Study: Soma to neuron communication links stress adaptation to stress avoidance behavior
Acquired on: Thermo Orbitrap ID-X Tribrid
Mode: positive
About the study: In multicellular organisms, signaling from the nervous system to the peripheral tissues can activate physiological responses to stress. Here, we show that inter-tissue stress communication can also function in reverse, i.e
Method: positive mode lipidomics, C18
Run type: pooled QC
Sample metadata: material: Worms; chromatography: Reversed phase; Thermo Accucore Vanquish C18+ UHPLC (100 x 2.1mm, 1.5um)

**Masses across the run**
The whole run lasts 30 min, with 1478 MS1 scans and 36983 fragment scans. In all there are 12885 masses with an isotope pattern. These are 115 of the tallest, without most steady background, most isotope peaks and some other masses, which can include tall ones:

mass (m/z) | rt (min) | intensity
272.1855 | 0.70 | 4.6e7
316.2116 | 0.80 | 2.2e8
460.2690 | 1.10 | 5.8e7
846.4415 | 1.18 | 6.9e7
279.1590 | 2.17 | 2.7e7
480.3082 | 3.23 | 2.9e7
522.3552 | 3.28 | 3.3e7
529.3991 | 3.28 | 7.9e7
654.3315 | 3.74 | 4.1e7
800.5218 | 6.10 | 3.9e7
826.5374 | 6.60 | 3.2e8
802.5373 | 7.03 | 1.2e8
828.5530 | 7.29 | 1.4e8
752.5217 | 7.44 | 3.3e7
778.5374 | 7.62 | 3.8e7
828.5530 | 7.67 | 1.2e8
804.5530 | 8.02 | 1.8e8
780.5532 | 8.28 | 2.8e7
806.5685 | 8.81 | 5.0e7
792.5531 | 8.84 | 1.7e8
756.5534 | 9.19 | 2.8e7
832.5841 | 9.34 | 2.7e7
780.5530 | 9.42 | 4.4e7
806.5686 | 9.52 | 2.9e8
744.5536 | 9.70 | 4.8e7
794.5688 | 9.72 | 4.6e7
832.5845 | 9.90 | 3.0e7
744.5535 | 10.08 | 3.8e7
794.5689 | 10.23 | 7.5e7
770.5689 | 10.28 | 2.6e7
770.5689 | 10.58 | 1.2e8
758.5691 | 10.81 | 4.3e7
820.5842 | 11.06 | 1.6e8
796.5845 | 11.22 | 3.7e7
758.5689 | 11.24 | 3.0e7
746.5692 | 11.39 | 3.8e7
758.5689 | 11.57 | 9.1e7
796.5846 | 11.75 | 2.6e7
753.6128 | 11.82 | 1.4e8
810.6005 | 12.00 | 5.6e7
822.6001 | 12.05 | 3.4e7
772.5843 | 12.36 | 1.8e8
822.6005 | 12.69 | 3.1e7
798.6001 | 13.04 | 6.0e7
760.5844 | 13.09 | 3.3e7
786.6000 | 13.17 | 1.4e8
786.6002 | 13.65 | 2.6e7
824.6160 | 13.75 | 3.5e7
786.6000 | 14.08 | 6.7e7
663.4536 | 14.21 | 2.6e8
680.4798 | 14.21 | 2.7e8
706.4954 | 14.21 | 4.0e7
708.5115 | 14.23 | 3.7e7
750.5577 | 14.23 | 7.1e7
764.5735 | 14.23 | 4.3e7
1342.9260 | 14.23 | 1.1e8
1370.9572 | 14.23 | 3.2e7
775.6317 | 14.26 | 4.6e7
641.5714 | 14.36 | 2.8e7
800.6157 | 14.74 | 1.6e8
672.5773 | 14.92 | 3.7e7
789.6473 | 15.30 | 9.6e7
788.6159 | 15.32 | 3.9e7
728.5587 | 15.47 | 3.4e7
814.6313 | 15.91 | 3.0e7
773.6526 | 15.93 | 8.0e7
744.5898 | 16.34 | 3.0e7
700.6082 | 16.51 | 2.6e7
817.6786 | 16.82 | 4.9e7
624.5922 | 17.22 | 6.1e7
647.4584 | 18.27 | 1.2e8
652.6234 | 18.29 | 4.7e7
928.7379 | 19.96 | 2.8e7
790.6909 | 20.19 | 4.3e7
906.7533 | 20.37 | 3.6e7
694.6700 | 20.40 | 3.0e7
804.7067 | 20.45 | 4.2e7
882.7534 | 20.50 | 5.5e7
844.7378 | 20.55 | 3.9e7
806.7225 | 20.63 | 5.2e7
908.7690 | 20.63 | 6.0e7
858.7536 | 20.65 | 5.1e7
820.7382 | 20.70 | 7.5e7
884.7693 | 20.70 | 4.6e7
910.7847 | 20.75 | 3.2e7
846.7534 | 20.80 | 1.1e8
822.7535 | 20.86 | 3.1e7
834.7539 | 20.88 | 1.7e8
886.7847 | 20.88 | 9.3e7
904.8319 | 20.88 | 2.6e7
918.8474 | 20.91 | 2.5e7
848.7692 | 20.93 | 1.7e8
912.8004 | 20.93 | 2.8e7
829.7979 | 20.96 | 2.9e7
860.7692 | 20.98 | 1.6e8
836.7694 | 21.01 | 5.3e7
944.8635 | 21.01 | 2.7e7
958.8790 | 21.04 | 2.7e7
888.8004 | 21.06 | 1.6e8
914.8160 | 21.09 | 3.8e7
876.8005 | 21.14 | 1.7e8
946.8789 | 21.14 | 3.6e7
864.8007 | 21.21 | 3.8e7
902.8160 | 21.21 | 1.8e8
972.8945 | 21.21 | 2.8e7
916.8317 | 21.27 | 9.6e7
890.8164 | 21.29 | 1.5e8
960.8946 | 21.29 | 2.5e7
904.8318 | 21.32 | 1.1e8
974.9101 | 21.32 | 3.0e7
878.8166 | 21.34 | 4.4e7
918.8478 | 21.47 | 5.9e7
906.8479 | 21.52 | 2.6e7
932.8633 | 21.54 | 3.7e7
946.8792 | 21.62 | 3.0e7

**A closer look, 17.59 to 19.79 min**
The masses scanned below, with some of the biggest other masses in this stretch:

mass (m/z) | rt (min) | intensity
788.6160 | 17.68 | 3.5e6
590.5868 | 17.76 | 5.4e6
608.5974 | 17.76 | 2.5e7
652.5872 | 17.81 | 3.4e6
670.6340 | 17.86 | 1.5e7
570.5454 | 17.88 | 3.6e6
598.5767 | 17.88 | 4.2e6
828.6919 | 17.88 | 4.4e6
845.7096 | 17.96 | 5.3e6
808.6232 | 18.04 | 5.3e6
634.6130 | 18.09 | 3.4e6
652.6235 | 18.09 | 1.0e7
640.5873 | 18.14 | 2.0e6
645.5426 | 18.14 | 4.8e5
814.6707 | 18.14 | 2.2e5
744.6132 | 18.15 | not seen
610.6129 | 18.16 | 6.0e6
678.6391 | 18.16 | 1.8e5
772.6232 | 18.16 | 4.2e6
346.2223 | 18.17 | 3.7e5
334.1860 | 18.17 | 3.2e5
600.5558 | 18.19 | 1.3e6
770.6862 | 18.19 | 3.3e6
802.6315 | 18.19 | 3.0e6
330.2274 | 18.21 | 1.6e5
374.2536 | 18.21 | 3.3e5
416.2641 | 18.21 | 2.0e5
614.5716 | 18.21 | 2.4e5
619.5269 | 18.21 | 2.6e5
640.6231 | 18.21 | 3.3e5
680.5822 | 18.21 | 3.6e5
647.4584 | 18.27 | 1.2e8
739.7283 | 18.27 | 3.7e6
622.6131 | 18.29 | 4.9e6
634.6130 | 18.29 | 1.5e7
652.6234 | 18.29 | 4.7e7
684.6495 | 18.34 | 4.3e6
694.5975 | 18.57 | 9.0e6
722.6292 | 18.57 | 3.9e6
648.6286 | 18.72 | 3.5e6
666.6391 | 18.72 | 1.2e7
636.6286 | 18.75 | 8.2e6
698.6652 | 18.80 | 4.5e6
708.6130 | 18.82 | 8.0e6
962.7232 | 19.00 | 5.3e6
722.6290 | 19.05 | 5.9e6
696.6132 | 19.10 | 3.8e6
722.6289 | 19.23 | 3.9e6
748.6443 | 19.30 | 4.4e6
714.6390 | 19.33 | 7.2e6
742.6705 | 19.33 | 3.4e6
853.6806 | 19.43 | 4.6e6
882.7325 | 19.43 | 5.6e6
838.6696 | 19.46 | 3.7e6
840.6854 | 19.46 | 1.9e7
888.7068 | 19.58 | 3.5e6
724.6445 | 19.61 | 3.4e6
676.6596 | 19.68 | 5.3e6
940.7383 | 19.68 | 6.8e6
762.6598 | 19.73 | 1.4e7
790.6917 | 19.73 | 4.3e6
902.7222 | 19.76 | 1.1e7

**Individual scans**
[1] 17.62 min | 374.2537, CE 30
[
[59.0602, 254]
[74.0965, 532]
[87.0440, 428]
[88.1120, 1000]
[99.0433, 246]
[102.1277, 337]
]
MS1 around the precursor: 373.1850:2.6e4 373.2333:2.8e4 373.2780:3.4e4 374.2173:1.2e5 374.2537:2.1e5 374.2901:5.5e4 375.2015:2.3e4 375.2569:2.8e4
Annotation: Best ion formula, uncertain: C19H36NO6+. This scan alone may not settle the call.
Assigned peaks: 74.0965 C4H12N+ | 87.0440 C4H7O2+ | 88.1120 C5H14N+ | 99.0433 C5H7O2+ | 102.1277 C6H16N+

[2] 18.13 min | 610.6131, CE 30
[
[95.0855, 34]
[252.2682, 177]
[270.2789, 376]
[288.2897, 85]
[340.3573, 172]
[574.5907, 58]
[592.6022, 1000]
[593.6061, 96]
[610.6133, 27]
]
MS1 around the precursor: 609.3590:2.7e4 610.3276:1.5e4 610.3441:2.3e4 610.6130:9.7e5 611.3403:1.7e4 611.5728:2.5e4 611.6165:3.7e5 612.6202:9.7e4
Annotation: Ion C39H80NO3+, likely [M+H]+ of C39H79NO3; structure open.
Assigned peaks: 252.2682 C17H34N+ | 270.2789 C17H36NO+ | 288.2897 C17H38NO2+ | 340.3573 C22H46NO+ | 574.5907 C39H76NO+ (loss of 2 H2O) | 592.6022 C39H78NO2+ (loss of H2O) | 610.6133 C39H80NO3+ precursor

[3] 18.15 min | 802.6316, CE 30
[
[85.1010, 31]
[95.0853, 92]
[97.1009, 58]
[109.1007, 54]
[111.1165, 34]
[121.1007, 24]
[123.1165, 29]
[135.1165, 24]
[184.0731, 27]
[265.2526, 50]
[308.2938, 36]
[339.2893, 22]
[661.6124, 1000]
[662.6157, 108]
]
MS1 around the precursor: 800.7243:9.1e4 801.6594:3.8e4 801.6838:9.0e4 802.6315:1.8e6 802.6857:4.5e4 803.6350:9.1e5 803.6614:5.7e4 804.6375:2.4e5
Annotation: PE 40:1, C45H88NO8P, [M+H]+; phosphatidylethanolamine by its class-specific fragments.
Assigned peaks: 95.0853 C7H11+ | 97.1009 C7H13+ | 109.1007 C8H13+ | 265.2526 C18H33O+ | 661.6124 C43H81O4+ (loss of C2H8NO4P)

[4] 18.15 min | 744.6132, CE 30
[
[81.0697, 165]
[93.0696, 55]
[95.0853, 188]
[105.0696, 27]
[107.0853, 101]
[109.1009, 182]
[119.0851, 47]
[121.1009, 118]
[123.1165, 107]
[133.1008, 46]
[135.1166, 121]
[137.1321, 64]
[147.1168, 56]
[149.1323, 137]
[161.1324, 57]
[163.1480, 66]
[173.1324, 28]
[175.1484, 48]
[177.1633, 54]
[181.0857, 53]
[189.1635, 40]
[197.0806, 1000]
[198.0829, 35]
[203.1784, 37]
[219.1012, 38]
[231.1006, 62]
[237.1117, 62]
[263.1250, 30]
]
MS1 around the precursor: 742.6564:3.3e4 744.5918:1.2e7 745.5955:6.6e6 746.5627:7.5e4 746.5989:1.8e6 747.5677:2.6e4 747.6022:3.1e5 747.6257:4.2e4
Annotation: Ion C46H82NO6+, likely [M+NH4]+ of C46H78O6; structure open.
Assigned peaks: 81.0697 C6H9+ | 93.0696 C7H9+ | 95.0853 C7H11+ | 107.0853 C8H11+ | 109.1009 C8H13+ | 119.0851 C9H11+ | 121.1009 C9H13+ | 123.1165 C9H15+ | 133.1008 C10H13+ | 135.1166 C10H15+ | 137.1321 C10H17+ | 147.1168 C11H15+ | 149.1323 C11H17+ | 161.1324 C12H17+ | 163.1480 C12H19+ | 175.1484 C13H19+ | 177.1633 C13H21+ | 181.0857 C10H13O3+ | 189.1635 C14H21+ | 197.0806 C10H13O4+ | 231.1006 C14H15O3+ | 237.1117 C13H17O4+

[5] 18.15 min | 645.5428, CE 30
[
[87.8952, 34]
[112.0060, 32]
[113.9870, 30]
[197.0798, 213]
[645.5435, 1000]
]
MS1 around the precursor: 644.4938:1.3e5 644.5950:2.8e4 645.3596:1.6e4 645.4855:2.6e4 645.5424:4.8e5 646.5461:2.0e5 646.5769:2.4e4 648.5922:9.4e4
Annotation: Best ion formula, uncertain: C39H74NaO5+.
Assigned peaks: 197.0798 C10H13O4+ | 645.5435 C39H74NaO5+ precursor

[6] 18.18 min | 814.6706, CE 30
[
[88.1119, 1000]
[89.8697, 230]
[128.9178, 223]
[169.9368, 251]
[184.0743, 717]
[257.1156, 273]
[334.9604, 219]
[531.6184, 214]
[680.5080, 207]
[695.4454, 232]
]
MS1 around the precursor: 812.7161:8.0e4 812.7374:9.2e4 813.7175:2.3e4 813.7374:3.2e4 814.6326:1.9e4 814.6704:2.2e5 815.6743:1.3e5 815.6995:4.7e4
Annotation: Formula only (level 4): ion C47H93NO7P+; adduct uncertain.
Assigned peaks: 88.1119 C5H14N+

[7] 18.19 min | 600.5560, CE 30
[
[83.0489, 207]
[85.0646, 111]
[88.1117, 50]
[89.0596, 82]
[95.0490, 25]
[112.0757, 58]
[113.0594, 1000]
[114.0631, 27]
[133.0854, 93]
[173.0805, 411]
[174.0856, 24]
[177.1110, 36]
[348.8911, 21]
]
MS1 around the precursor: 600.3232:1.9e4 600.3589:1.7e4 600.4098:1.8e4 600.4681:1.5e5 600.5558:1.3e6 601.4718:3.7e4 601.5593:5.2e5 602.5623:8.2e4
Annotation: Best ion formula, uncertain: C36H74NO5+.
Assigned peaks: 83.0489 C5H7O+ | 85.0646 C5H9O+ | 113.0594 C6H9O2+ | 173.0805 C8H13O4+

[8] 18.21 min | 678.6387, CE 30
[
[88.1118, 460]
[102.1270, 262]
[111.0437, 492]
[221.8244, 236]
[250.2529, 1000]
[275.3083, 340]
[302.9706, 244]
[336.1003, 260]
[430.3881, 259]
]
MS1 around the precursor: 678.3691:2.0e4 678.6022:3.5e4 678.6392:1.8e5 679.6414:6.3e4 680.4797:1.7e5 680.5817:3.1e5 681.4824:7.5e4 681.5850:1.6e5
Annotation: A weak lead: Cer 43:2;O3, C43H83NO4, [M+H]+. This scan alone may not settle the call.
Assigned peaks: 88.1118 C5H14N+ | 102.1270 C6H16N+ | 111.0437 C6H7O2+ | 250.2529 C17H32N+ | 430.3881 C25H52NO4+

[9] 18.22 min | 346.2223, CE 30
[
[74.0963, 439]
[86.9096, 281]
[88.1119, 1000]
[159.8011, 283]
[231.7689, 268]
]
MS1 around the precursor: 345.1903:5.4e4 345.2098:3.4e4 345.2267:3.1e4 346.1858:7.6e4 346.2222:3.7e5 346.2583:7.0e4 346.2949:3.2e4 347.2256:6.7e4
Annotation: Best ion formula, uncertain: C17H32NO6+.
Possible structures for C17H28O6 [M+NH4]+ (probability): CCCCCCCCCCC(C(=O)O)C1(C(=O)O)CCC(=O)O1, p=0.26 | other, p=0.74
Assigned peaks: 74.0963 C4H12N+ | 88.1119 C5H14N+

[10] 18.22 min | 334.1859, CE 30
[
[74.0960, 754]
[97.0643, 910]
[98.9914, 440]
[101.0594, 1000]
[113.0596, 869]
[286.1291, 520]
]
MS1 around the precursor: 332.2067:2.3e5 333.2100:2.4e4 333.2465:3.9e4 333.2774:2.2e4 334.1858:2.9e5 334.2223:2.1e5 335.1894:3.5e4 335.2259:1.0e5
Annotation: Best ion formula, uncertain: C15H28NO7+. This scan alone may not settle the call.
Assigned peaks: 74.0960 C4H12N+ | 97.0643 C6H9O+ | 101.0594 C5H9O2+ | 113.0596 C6H9O2+

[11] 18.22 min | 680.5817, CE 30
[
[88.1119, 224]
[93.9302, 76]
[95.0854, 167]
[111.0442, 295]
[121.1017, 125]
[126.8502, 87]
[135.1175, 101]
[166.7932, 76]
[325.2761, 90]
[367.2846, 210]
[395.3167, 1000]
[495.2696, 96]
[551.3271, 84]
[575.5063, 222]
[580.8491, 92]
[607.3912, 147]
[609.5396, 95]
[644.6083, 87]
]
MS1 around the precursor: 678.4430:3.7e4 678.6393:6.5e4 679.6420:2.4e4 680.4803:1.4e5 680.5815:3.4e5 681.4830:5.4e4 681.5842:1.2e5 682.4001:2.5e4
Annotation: Ion formula C41H78NO6+; adduct and structure open. Class: Glycerolipids.
Assigned peaks: 95.0854 C7H11+ | 111.0442 C6H7O2+ | 121.1017 C9H13+ | 135.1175 C10H15+ | 367.2846 C22H39O4+ | 575.5063 C40H65NO+•

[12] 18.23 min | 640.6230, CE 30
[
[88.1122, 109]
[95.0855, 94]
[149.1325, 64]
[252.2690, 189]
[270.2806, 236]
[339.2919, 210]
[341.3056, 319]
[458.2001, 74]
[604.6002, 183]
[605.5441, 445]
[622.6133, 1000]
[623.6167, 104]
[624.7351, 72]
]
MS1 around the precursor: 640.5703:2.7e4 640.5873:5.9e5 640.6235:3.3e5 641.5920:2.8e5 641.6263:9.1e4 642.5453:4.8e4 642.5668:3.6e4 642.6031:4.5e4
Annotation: Ion C40H82NO4+, likely [M+H]+ of C40H81NO4; structure open. Class: Sphingolipids.
Assigned peaks: 88.1122 C5H14N+ | 95.0855 C7H11+ | 149.1325 C11H17+ | 252.2690 C17H34N+ | 604.6002 C40H78NO2+ (loss of 2 H2O) | 622.6133 C40H80NO3+ (loss of H2O)

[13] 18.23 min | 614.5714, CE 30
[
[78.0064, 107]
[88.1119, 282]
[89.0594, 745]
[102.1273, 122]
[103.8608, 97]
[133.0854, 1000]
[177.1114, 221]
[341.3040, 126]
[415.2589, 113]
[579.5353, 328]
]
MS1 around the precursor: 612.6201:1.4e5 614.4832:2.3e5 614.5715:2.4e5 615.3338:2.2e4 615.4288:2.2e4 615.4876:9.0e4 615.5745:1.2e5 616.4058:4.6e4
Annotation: Ion formula C37H76NO5+; adduct and structure open. Class: Glycerolipids.
Assigned peaks: 341.3040 C21H41O3+

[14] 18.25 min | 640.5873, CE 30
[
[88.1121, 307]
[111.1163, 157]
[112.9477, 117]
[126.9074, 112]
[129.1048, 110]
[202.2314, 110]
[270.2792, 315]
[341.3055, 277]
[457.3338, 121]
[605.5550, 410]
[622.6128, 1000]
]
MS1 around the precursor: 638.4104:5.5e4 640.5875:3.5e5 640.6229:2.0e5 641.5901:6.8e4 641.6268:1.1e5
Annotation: Ion formula C39H78NO5+; adduct and structure open. Some main peaks are unassigned, so the spectrum may be mixed.

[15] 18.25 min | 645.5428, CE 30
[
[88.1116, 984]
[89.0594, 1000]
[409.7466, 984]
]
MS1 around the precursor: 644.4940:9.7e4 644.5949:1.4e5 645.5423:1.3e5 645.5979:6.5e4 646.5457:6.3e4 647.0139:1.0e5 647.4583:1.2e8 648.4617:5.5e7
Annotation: Best ion formula, uncertain: C39H74NaO5+. This ion alone may not settle the call.

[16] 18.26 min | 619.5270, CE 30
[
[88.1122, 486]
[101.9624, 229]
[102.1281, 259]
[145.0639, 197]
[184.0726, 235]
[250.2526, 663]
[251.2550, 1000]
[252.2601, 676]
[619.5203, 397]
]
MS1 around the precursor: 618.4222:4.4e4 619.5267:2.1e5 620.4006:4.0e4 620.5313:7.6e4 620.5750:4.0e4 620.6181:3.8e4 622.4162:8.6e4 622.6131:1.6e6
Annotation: Ion formula C37H72NaO5+; adduct and structure open. This ion alone may not settle the call. Some main peaks are unassigned, so the spectrum may be mixed.

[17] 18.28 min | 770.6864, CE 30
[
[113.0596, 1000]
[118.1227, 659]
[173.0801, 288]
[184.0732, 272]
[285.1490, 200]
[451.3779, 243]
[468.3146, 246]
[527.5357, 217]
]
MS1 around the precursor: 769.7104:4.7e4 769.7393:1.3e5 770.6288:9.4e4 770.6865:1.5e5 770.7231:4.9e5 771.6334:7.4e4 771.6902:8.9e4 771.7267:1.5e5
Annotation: Best ion formula, uncertain: C46H92NO7+. The spectrum may be mixed.
Assigned peaks: 113.0596 C6H9O2+ | 173.0801 C8H13O4+

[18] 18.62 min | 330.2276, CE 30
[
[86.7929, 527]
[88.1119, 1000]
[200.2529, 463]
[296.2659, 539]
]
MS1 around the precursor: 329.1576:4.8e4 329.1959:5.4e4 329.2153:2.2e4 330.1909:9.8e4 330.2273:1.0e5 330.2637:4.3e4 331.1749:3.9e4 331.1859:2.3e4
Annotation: Ion formula C17H32NO5+; adduct and structure open. This scan alone may not settle the call. Some main peaks are unassigned, so the spectrum may be mixed. The spectrum may be mixed.

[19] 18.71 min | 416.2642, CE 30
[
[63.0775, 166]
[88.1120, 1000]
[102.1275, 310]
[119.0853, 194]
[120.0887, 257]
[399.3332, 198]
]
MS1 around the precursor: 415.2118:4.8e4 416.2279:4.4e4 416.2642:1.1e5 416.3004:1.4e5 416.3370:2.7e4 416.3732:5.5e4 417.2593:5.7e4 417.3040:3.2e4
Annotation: Low-mass fragments fit 119.0853 C9H11+, 102.1275 C6H16N+, 88.1120 C5H14N+. The spectrum may be mixed.

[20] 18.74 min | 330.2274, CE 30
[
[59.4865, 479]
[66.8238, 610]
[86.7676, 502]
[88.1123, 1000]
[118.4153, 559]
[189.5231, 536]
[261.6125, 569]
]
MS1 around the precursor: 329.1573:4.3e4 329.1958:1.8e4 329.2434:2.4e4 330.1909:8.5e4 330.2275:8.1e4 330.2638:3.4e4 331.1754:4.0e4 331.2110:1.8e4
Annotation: Best ion formula, uncertain: C17H32NO5+. This scan alone may not settle the call. Some main peaks are unassigned, so the spectrum may be mixed. The spectrum may be mixed.

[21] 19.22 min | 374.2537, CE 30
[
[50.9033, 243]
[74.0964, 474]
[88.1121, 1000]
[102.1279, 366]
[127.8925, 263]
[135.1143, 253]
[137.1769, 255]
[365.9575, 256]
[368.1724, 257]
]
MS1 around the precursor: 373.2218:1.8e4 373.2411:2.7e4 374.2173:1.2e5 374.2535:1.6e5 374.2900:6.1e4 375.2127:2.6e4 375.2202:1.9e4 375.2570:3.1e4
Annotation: Best ion formula, uncertain: C19H36NO6+. This scan alone may not settle the call. The spectrum may be mixed.
Assigned peaks: 74.0964 C4H12N+ | 88.1121 C5H14N+ | 102.1279 C6H16N+

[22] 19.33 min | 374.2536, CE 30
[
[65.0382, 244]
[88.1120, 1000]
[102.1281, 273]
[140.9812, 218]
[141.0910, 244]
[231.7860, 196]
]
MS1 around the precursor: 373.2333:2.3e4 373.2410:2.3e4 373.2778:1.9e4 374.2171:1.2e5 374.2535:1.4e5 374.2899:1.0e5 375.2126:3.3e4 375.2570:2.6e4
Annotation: Best ion formula, uncertain: C19H36NO6+. The spectrum may be mixed.
Assigned peaks: 65.0382 C5H5+ | 88.1120 C5H14N+ | 102.1281 C6H16N+ | 141.0910 C8H13O2+

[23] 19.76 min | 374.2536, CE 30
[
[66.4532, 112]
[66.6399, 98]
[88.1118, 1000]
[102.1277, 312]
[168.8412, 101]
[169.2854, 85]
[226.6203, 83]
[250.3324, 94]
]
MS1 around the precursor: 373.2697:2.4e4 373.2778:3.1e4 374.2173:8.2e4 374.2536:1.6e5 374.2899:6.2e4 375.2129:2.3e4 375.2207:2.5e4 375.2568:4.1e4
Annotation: Best ion formula, uncertain: C19H36NO6+. This scan alone may not settle the call.
Assigned peaks: 88.1118 C5H14N+ | 102.1277 C6H16N+

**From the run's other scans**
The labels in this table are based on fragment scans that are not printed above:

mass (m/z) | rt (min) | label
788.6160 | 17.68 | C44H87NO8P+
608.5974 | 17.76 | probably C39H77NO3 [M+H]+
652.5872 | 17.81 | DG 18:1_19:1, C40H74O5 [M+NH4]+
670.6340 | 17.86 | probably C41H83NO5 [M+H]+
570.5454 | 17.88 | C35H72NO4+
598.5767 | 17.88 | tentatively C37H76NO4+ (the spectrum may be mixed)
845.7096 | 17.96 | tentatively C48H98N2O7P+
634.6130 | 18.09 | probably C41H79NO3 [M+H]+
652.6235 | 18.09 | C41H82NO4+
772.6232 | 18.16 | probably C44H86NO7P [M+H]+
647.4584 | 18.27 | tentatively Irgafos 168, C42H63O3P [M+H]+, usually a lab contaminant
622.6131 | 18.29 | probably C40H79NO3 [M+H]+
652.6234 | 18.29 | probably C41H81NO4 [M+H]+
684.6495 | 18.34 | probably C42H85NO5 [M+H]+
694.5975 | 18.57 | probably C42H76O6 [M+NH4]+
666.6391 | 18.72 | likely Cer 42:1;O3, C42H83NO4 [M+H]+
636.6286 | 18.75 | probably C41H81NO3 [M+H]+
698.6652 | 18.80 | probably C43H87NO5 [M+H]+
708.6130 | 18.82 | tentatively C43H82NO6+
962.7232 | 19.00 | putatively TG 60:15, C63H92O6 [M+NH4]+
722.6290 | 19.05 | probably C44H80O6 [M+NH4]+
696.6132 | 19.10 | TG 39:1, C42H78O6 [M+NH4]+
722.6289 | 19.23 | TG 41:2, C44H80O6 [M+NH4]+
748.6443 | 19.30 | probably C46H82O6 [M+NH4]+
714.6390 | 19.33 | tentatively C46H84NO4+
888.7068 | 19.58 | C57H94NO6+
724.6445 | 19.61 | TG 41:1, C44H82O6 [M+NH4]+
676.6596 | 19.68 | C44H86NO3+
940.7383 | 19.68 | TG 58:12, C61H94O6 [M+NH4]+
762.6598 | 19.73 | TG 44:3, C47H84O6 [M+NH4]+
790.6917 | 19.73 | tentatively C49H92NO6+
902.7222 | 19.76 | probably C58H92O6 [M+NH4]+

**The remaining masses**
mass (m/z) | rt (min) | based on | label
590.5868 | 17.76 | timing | probably [M+H-H2O]+ of the molecule that gives 608.5974 (C39H77NO3)
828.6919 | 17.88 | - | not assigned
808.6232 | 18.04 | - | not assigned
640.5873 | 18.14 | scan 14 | probably C39H78NO5+ (the spectrum may be mixed)
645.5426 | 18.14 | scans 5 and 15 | tentatively C39H74NaO5+
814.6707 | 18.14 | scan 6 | C47H93NO7P+
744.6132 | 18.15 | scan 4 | probably C46H78O6 [M+NH4]+ (not in the survey scan, so doubtful)
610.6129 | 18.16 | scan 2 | probably C39H79NO3 [M+H]+
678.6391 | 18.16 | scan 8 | tentatively Cer 43:2;O3, C43H83NO4 [M+H]+
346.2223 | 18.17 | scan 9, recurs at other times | tentatively C17H32NO6+ (perhaps background, or a peak's tail)
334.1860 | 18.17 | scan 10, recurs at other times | tentatively C15H28NO7+ (perhaps background, or a peak's tail)
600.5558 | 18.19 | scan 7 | tentatively C36H74NO5+
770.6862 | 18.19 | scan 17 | tentatively C46H92NO7+ (the spectrum may be mixed)
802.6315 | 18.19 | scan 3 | PE 40:1, C45H88NO8P [M+H]+
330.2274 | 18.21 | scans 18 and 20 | probably C17H32NO5+ (the spectrum may be mixed)
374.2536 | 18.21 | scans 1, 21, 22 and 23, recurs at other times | tentatively C19H36NO6+ (perhaps background, or a peak's tail)
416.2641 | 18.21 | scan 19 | not assigned
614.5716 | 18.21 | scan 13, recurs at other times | C37H76NO5+ (perhaps background, or a peak's tail)
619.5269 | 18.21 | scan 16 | probably C37H72NaO5+ (the spectrum may be mixed)
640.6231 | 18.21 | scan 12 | probably C40H81NO4 [M+H]+
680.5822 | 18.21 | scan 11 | C41H78NO6+
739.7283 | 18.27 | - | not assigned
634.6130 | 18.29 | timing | probably [M+H-H2O]+ of the molecule that gives 652.6234 (C41H81NO4)
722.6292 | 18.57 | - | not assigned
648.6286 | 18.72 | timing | probably [M+H-H2O]+ of the molecule that gives 666.6391 (likely Cer 42:1;O3)
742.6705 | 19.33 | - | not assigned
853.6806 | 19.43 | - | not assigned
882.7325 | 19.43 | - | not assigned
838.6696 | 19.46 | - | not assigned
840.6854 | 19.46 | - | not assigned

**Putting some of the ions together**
- At 17.76 min, 2 masses probably come from one molecule, C39H77NO3: 608.5974 [M+H]+ and 590.5868 [M+H-H2O]+.
- At 18.29 min, 2 masses probably come from one molecule, C41H81NO4: 652.6234 [M+H]+ and 634.6130 [M+H-H2O]+.
- At 18.72 min, 2 masses probably come from one molecule, likely Cer 42:1;O3 (C42H83NO4): 666.6391 [M+H]+ and 648.6286 [M+H-H2O]+.